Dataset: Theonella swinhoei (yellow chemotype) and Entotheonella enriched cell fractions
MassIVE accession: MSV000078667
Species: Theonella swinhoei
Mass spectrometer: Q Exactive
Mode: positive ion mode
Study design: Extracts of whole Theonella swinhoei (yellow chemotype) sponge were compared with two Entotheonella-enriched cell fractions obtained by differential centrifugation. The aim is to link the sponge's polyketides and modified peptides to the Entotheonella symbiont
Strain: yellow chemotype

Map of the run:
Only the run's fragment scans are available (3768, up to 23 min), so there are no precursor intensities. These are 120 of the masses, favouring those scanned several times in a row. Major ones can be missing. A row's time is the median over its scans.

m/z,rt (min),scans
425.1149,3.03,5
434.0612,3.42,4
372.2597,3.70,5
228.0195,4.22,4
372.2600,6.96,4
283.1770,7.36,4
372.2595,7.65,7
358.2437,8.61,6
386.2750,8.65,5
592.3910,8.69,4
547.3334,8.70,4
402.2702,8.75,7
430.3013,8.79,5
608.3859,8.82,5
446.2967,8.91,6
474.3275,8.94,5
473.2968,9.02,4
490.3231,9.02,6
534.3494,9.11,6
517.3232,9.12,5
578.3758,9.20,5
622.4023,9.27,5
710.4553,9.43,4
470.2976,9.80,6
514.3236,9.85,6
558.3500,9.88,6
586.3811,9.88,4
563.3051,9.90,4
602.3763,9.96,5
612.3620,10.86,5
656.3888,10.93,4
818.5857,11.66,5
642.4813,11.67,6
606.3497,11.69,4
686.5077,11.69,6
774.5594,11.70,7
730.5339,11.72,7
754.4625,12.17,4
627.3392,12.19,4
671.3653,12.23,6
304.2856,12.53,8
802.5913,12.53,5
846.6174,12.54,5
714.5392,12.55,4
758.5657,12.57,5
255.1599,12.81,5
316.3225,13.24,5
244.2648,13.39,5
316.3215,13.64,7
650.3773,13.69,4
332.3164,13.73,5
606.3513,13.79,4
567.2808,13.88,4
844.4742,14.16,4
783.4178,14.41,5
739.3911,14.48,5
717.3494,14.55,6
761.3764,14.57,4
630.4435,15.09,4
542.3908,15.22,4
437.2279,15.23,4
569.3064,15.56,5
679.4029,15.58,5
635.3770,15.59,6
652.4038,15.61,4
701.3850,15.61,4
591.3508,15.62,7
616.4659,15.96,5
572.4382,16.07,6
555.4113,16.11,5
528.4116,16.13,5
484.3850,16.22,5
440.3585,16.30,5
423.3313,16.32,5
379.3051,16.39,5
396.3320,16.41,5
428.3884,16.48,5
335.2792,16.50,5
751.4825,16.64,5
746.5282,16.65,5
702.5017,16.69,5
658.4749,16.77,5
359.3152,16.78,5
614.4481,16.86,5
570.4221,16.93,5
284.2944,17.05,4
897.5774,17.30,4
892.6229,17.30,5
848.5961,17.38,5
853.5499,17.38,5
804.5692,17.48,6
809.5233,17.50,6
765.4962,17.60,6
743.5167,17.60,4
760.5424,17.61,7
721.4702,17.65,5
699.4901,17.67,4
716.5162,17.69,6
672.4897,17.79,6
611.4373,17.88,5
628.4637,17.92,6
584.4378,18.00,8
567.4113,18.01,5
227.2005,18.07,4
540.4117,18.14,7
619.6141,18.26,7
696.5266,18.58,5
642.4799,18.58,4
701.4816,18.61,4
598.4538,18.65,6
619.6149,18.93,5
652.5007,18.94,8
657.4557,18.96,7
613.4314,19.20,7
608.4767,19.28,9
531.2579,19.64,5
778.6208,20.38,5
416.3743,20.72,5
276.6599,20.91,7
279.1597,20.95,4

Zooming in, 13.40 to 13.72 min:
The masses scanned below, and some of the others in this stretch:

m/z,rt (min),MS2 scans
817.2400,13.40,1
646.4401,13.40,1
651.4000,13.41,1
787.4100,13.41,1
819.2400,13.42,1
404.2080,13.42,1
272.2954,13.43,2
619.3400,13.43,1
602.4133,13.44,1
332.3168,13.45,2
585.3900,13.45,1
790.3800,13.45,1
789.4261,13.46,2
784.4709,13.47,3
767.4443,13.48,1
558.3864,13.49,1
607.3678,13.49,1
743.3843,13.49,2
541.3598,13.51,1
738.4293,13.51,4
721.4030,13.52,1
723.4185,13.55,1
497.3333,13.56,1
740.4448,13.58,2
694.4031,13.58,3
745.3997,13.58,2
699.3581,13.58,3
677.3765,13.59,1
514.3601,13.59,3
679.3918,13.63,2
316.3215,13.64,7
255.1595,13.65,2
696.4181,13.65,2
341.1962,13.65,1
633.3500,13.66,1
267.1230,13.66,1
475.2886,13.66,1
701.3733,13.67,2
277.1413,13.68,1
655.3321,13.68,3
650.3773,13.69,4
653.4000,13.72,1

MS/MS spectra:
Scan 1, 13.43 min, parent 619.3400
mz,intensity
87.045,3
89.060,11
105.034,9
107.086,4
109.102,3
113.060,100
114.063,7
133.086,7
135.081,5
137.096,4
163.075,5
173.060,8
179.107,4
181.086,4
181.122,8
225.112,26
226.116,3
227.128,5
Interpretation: Small ions: 113.060 C6H9O2+, 89.060 C4H9O2+.

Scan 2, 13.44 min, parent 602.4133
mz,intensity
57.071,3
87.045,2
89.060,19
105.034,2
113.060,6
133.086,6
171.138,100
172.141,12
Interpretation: Ion formula probably C28H60NO12+. A better scan would help confirm this. Estimated probability 0.72.
Peaks: 89.060 = C4H9O2+; 113.060 = C6H9O2+; 171.138 = C10H19O2+
Possible structures for C28H56O12 [M+NH4]+ (probability): CCCCCCCC(=O)OCCOCCOCCOCCOCCOCCOCCOCCOCCOCCO 0.28; CCCCC(CC)C(=O)OCCOCCOCCOCCOCCOCCOCCOCCOCCOCCO 0.14; not listed 0.58

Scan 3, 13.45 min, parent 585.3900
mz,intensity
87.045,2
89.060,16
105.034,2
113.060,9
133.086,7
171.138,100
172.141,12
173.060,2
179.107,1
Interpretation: Formula candidates: C34H53N2O6+ 0.34. Small ions: 113.060 C6H9O2+, 89.060 C4H9O2+.

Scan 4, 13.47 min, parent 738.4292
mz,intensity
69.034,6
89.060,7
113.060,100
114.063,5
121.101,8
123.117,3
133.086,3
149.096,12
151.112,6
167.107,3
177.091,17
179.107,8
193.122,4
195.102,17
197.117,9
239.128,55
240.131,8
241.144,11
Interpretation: Formula candidates: C35H64NO15+ 0.71. Top candidate: [M+NH4]+ of C35H60O15. Assuming C35H64NO15+: fragment formulas: 241.144 C13H21O4+, 239.128 C13H19O4+, 197.117 C11H17O3+, 195.102 C11H15O3+, 193.122 C12H17O2+, 179.107 C11H15O2+, 177.091 C11H13O2+, 151.112 C10H15O+, 149.096 C10H13O+, 121.101 C9H13+, 113.060 C6H9O2+, 89.060 C4H9O2+, 69.034 C4H5O+.

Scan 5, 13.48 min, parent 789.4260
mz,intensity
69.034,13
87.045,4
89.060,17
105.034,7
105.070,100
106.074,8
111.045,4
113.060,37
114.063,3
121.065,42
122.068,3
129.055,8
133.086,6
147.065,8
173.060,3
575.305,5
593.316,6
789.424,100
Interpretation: Small ions: 113.060 C6H9O2+, 105.070 C8H9+, 89.060 C4H9O2+, 69.034 C4H5O+.

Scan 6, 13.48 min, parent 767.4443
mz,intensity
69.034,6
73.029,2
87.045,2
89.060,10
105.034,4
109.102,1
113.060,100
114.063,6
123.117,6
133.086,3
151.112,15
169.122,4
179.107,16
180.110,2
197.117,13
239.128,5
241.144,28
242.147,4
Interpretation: Small ions: 123.117 C9H15+, 113.060 C6H9O2+, 89.060 C4H9O2+, 69.034 C4H5O+.

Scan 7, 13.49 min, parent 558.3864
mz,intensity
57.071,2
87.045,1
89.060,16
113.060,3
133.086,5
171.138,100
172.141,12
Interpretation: Likely CCCCCCCC(=O)OCCOCCOCCOCCOCCOCCOCCOCCOCCO (C26H52O11, [M+NH4]+). Estimated probability 0.74. Class: Fatty Acyls.
Peaks: 89.060 = C4H9O2+ (*CCOCCO); 171.138 = C10H19O2+ (*CCOC(=O)CCCCCCC)
Possible structures for C26H52O11 [M+NH4]+ (probability): CCCCCCCC(=O)OCCOCCOCCOCCOCCOCCOCCOCCOCCO 0.74; CCCCC(CC)C(=O)OCCOCCOCCOCCOCCOCCOCCOCCOCCO 0.05; not listed 0.21

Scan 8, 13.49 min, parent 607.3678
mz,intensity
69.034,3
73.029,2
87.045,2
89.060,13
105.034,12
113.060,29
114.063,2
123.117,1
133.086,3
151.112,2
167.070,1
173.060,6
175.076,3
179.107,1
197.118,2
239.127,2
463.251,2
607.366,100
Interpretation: Formula candidates: C28H56NaO12+ 0.14. Small ions: 113.060 C6H9O2+, 89.060 C4H9O2+, 87.045 C4H7O2+, 73.029 C3H5O2+, 69.034 C4H5O+.

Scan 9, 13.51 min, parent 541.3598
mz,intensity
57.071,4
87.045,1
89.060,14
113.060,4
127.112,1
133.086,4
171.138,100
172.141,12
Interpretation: Elutes with scan 7, and the two masses fit one molecule, C26H52O11, as [M+NH4]+ there and [M+H]+ here. So this ion is probably C26H53O11+.
Peaks: 89.060 = C4H9O2+; 171.138 = C10H19O2+

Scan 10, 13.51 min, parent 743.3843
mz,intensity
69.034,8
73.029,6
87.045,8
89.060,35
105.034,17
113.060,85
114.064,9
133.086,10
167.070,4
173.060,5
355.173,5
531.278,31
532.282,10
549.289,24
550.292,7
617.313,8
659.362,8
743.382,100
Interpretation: Small ions: 113.060 C6H9O2+, 89.060 C4H9O2+, 87.045 C4H7O2+, 73.029 C3H5O2+, 69.034 C4H5O+.

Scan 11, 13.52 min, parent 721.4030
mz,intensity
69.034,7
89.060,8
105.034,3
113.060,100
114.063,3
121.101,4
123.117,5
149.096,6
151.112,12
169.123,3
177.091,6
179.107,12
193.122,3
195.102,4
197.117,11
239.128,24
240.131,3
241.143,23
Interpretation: Formula candidates: C35H61O15+ 0.71. Top candidate: [M+H]+ of C35H60O15. Assuming C35H61O15+: assigned ions: 241.143 C13H21O4+, 239.128 C13H19O4+, 197.117 C11H17O3+, 195.102 C11H15O3+, 179.107 C11H15O2+, 177.091 C11H13O2+, 151.112 C10H15O+, 149.096 C10H13O+, 123.117 C9H15+, 121.101 C9H13+, 113.060 C6H9O2+, 89.060 C4H9O2+, 69.034 C4H5O+.

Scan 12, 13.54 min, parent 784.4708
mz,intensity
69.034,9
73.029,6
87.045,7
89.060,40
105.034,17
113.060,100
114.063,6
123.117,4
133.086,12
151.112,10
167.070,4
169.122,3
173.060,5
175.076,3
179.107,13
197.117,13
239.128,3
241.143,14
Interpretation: Small ions: 113.060 C6H9O2+, 89.060 C4H9O2+, 87.045 C4H7O2+, 73.029 C3H5O2+, 69.034 C4H5O+.

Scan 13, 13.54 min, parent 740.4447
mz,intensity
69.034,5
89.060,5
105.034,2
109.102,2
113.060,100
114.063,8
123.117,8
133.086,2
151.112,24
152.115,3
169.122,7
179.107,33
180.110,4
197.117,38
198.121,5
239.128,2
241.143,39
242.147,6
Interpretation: Small ions: 123.117 C9H15+, 113.060 C6H9O2+, 89.060 C4H9O2+.

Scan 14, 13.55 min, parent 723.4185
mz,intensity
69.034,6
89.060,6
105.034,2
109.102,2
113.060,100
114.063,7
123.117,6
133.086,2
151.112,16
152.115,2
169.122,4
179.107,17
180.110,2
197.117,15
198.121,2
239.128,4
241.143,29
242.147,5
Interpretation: Small ions: 123.117 C9H15+, 113.060 C6H9O2+, 89.060 C4H9O2+, 69.034 C4H5O+.

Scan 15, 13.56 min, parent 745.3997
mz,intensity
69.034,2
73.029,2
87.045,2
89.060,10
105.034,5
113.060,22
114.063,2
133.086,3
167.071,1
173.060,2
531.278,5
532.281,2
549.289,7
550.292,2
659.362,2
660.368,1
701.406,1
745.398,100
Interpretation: Small ions: 113.060 C6H9O2+, 89.060 C4H9O2+, 87.045 C4H7O2+, 73.029 C3H5O2+, 69.034 C4H5O+.

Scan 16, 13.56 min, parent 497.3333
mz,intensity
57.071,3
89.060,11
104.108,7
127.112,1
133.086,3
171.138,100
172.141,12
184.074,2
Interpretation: Ion formula probably C24H49O10+. Estimated probability 0.81.
Peaks: 89.060 = C4H9O2+; 171.138 = C10H19O2+

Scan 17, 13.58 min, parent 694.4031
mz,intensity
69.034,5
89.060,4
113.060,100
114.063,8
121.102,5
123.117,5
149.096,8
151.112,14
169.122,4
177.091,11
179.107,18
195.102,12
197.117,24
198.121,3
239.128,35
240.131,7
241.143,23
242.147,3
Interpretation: Ion formula probably C33H60NO14+. This spectrum alone may not be enough to confirm it. Estimated probability 0.60.
Peaks: 69.034 = C4H5O+; 89.060 = C4H9O2+; 113.060 = C6H9O2+; 121.102 = C9H13+; 123.117 = C9H15+; 149.096 = C10H13O+; 151.112 = C10H15O+; 169.122 = C10H17O2+; 177.091 = C11H13O2+; 179.107 = C11H15O2+; 195.102 = C11H15O3+; 197.117 = C11H17O3+; 239.128 = C13H19O4+; 241.143 = C13H21O4+

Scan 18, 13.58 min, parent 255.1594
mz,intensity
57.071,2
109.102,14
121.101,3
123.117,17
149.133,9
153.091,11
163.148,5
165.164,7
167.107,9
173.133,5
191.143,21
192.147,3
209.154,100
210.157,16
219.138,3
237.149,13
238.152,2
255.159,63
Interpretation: Likely formula C14H22O4 ([M+H]+, ion C14H23O4+). Estimated probability 0.96.
Peaks: 109.102 = C8H13+; 123.117 = C9H15+; 149.133 = C11H17+; 153.091 = C9H13O2+; 163.148 = C12H19+; 165.164 = C12H21+; 167.107 = C10H15O2+; 173.133 = C13H17+; 191.143 = C13H19O+; 209.154 = C13H21O2+; 237.149 = C14H21O3+; 255.159 = precursor

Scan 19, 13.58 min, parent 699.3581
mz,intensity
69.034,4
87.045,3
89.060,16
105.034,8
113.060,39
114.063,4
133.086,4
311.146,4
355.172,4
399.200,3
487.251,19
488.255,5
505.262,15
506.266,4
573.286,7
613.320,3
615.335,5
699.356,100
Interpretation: Small ions: 113.060 C6H9O2+, 89.060 C4H9O2+, 87.045 C4H7O2+, 69.034 C4H5O+.

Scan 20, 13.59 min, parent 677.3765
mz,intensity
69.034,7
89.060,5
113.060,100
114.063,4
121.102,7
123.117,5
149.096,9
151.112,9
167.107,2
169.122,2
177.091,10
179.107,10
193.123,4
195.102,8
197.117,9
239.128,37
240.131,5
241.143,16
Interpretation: Formula candidates: C33H57O14+ 0.60. Top candidate: [M+H]+ of C33H56O14. Assuming C33H57O14+: assigned ions: 241.143 C13H21O4+, 239.128 C13H19O4+, 197.117 C11H17O3+, 195.102 C11H15O3+, 193.123 C12H17O2+, 179.107 C11H15O2+, 177.091 C11H13O2+, 151.112 C10H15O+, 149.096 C10H13O+, 123.117 C9H15+, 121.102 C9H13+, 113.060 C6H9O2+, 89.060 C4H9O2+, 69.034 C4H5O+.

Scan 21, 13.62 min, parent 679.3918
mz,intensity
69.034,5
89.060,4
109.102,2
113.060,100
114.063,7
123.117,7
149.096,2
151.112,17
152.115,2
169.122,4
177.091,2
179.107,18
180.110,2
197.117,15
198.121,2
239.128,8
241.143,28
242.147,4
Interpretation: Small ions: 123.117 C9H15+, 113.060 C6H9O2+, 69.034 C4H5O+.

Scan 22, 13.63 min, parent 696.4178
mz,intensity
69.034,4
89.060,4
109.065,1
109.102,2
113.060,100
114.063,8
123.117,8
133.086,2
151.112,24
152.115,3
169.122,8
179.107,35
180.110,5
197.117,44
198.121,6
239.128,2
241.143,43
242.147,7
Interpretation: Small ions: 123.117 C9H15+, 113.060 C6H9O2+.

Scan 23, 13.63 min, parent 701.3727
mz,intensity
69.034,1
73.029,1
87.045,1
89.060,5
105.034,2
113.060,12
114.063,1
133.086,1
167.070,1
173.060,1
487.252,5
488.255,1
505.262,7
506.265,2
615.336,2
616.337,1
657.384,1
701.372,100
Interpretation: Small ions: 113.060 C6H9O2+, 89.060 C4H9O2+, 87.045 C4H7O2+, 73.029 C3H5O2+, 69.034 C4H5O+.

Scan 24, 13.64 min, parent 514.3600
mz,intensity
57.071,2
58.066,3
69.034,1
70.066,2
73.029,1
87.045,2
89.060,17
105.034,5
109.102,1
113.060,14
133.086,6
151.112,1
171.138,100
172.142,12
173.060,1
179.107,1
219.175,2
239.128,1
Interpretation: Tentatively CCCCCCCC(=O)OCCOCCOCCOCCOCCOCCOCCOCCO (C24H48O10, [M+NH4]+). Estimated probability 0.68.
Peaks: 89.060 = C4H9O2+; 105.034 = C7H5O+; 113.060 = C6H9O2+; 171.138 = C10H19O2+
Possible structures for C24H48O10 [M+NH4]+ (probability): CCCCCCCC(=O)OCCOCCOCCOCCOCCOCCOCCOCCO 0.68; not listed 0.32

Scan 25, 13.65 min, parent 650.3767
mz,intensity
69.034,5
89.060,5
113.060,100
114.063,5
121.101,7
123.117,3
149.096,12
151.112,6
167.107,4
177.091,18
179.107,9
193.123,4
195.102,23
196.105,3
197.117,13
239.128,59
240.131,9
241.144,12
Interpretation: Likely formula C31H52O13 ([M+NH4]+, ion C31H56NO13+). Estimated probability 0.82.
Peaks: 69.034 = C4H5O+; 89.060 = C4H9O2+; 113.060 = C6H9O2+; 121.101 = C9H13+; 149.096 = C10H13O+; 151.112 = C10H15O+; 167.107 = C10H15O2+; 177.091 = C11H13O2+; 179.107 = C11H15O2+; 195.102 = C11H15O3+; 197.117 = C11H17O3+; 239.128 = C13H19O4+; 241.144 = C13H21O4+

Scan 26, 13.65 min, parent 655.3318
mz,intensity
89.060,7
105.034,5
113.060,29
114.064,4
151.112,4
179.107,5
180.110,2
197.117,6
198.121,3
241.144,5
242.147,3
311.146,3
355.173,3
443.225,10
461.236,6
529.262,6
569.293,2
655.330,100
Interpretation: Appears at about the same time as scan 25, and together they fit one molecule, C31H52O13, as [M+NH4]+ there and [M+Na]+ here. That would make the ion C31H52NaO13+.
Peaks: 89.060 = C4H9O2+; 105.034 = C7H5O+; 113.060 = C6H9O2+; 151.112 = C10H15O+; 179.107 = C11H15O2+; 197.117 = C11H17O3+; 241.144 = C13H21O4+; 311.146 = C14H24NaO6+; 355.173 = C16H28NaO7+; 443.225 = C20H36NaO9+; 461.236 = C20H38NaO10+; 529.262 = C24H42NaO11+; 569.293 = C27H46NaO11+; 655.330 = precursor

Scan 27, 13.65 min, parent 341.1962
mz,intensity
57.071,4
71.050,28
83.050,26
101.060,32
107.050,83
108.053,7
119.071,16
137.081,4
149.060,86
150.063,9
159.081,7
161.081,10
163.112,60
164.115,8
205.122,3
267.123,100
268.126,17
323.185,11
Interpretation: Composition C18H29O6+; not identified further. Estimated probability 1.00. Class: Benzene and substituted derivatives.
Peaks: 71.050 = C4H7O+; 83.050 = C5H7O+; 101.060 = C5H9O2+; 107.050 = C7H7O+; 119.071 = C5H11O3+; 137.081 = C5H13O4+; 149.060 = C9H9O2+; 159.081 = C11H11O+; 161.081 = C7H13O4+; 163.112 = C11H15O+; 267.123 = C14H19O5+; 323.185 = C18H27O5+

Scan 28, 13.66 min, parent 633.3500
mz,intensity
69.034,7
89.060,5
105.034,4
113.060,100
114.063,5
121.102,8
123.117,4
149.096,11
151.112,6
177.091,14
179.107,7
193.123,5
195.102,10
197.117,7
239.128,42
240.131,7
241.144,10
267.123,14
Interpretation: Comes out with scan 25, and together they fit one molecule, C31H52O13, as [M+NH4]+ there and [M+H]+ here. The ion is then C31H53O13+.
Peaks: 69.034 = C4H5O+; 89.060 = C4H9O2+; 113.060 = C6H9O2+; 121.102 = C9H13+; 149.096 = C10H13O+; 151.112 = C10H15O+; 177.091 = C11H13O2+; 179.107 = C11H15O2+; 193.123 = C12H17O2+; 195.102 = C11H15O3+; 197.117 = C11H17O3+; 239.128 = C13H19O4+; 241.144 = C13H21O4+; 267.123 = C14H19O5+

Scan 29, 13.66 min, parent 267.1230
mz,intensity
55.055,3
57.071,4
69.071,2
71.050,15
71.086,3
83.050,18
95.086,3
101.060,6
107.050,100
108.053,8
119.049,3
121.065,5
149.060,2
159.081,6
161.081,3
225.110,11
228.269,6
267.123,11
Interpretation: Composition C14H19O5+; not identified further. Estimated probability 0.99.
Peaks: 71.050 = C4H7O+; 83.050 = C5H7O+; 101.060 = C5H9O2+; 107.050 = C7H7O+; 121.065 = C8H9O+; 159.081 = C11H11O+; 267.123 = precursor

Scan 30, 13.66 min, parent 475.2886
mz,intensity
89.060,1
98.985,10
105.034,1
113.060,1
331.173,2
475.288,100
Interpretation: Ion formula probably C22H44NaO9+. This ion alone may not settle the call. Estimated probability 0.59.
Peaks: 89.060 = C4H9O2+; 105.034 = C7H5O+; 113.060 = C6H9O2+; 331.173 = C14H28NaO7+; 475.288 = precursor

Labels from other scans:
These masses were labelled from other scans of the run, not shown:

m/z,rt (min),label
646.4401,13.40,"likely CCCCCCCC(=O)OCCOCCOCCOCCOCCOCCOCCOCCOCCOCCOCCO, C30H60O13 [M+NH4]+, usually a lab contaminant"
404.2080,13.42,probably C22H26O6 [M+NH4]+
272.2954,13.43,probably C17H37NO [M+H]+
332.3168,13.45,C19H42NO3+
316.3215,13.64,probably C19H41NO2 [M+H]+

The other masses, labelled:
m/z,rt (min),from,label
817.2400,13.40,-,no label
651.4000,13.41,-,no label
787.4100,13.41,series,"probably a PEG-type polymer or detergent, in a series with steps of C2H4O"
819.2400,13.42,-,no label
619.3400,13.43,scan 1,no label
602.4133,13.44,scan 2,"tentatively C28H60NO12+, in a PEG-type series, so probably a contaminant"
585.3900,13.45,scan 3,no label
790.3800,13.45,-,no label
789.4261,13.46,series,"probably a PEG-type polymer or detergent, in a series with steps of C2H4O"
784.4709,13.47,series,"probably a PEG-type polymer or detergent, in a series with steps of C2H4O"
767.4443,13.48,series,"probably a PEG-type polymer or detergent, in a series with steps of C2H4O"
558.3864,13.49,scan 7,"likely CCCCCCCC(=O)OCCOCCOCCOCCOCCOCCOCCOCCOCCO, C26H52O11 [M+NH4]+, usually a lab contaminant"
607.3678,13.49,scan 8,no label
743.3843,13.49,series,"probably a PEG-type polymer or detergent, in a series with steps of C2H4O"
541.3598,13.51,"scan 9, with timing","probably [M+H]+ of the molecule that gives 558.3864 (likely CCCCCCCC(=O)OCCOCCOCCOCCOCCOCCOCCOCCOCCO), usually a lab contaminant"
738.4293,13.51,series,"probably a PEG-type polymer or detergent, in a series with steps of C2H4O"
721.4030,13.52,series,"probably a PEG-type polymer or detergent, in a series with steps of C2H4O"
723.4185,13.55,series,"probably a PEG-type polymer or detergent, in a series with steps of C2H4O"
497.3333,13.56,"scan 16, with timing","probably [M+H]+ of the molecule that gives 514.3601 (tentatively CCCCCCCC(=O)OCCOCCOCCOCCOCCOCCOCCOCCO), usually a lab contaminant"
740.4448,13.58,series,"probably a PEG-type polymer or detergent, in a series with steps of C2H4O"
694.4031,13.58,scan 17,"tentatively C33H60NO14+, in a PEG-type series, so probably a contaminant"
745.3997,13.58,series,"probably a PEG-type polymer or detergent, in a series with steps of C2H4O"
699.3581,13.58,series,"probably a PEG-type polymer or detergent, in a series with steps of C2H4O"
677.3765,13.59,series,"probably a PEG-type polymer or detergent, in a series with steps of C2H4O"
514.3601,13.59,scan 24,"tentatively CCCCCCCC(=O)OCCOCCOCCOCCOCCOCCOCCOCCO, C24H48O10 [M+NH4]+, usually a lab contaminant"
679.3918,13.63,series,"probably a PEG-type polymer or detergent, in a series with steps of C2H4O"
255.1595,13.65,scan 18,probably C14H22O4 [M+H]+
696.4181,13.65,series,"probably a PEG-type polymer or detergent, in a series with steps of C2H4O"
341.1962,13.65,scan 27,C18H29O6+
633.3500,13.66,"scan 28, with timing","probably [M+H]+ of the molecule that gives 650.3773 (C31H52O13), in a PEG-type series, so probably a contaminant"
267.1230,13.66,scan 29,C14H19O5+
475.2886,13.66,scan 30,tentatively C22H44NaO9+
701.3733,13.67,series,"probably a PEG-type polymer or detergent, in a series with steps of C2H4O"
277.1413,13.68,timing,probably [M+Na]+ of the molecule that gives 255.1595 (C14H22O4)
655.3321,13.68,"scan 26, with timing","probably [M+Na]+ of the molecule that gives 650.3773 (C31H52O13), in a PEG-type series, so probably a contaminant"
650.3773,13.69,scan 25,"probably C31H52O13 [M+NH4]+, in a PEG-type series, so probably a contaminant"
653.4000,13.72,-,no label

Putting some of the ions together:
- At 13.49 min, 2 masses probably come from one molecule, likely CCCCCCCC(=O)OCCOCCOCCOCCOCCOCCOCCOCCOCCO (C26H52O11), usually a lab contaminant: 558.3864 [M+NH4]+ and 541.3598 [M+H]+.
- At 13.59 min, 2 masses probably come from one molecule, tentatively CCCCCCCC(=O)OCCOCCOCCOCCOCCOCCOCCOCCO (C24H48O10), usually a lab contaminant: 514.3601 [M+NH4]+ and 497.3333 [M+H]+.
- At 13.65 min, 2 masses probably come from one molecule, C14H22O4: 255.1595 [M+H]+ and 277.1413 [M+Na]+.
- At 13.69 min, 3 masses probably come from one molecule, C31H52O13, in a PEG-type series, so probably a contaminant: 650.3773 [M+NH4]+, 633.3500 [M+H]+ and 655.3321 [M+Na]+.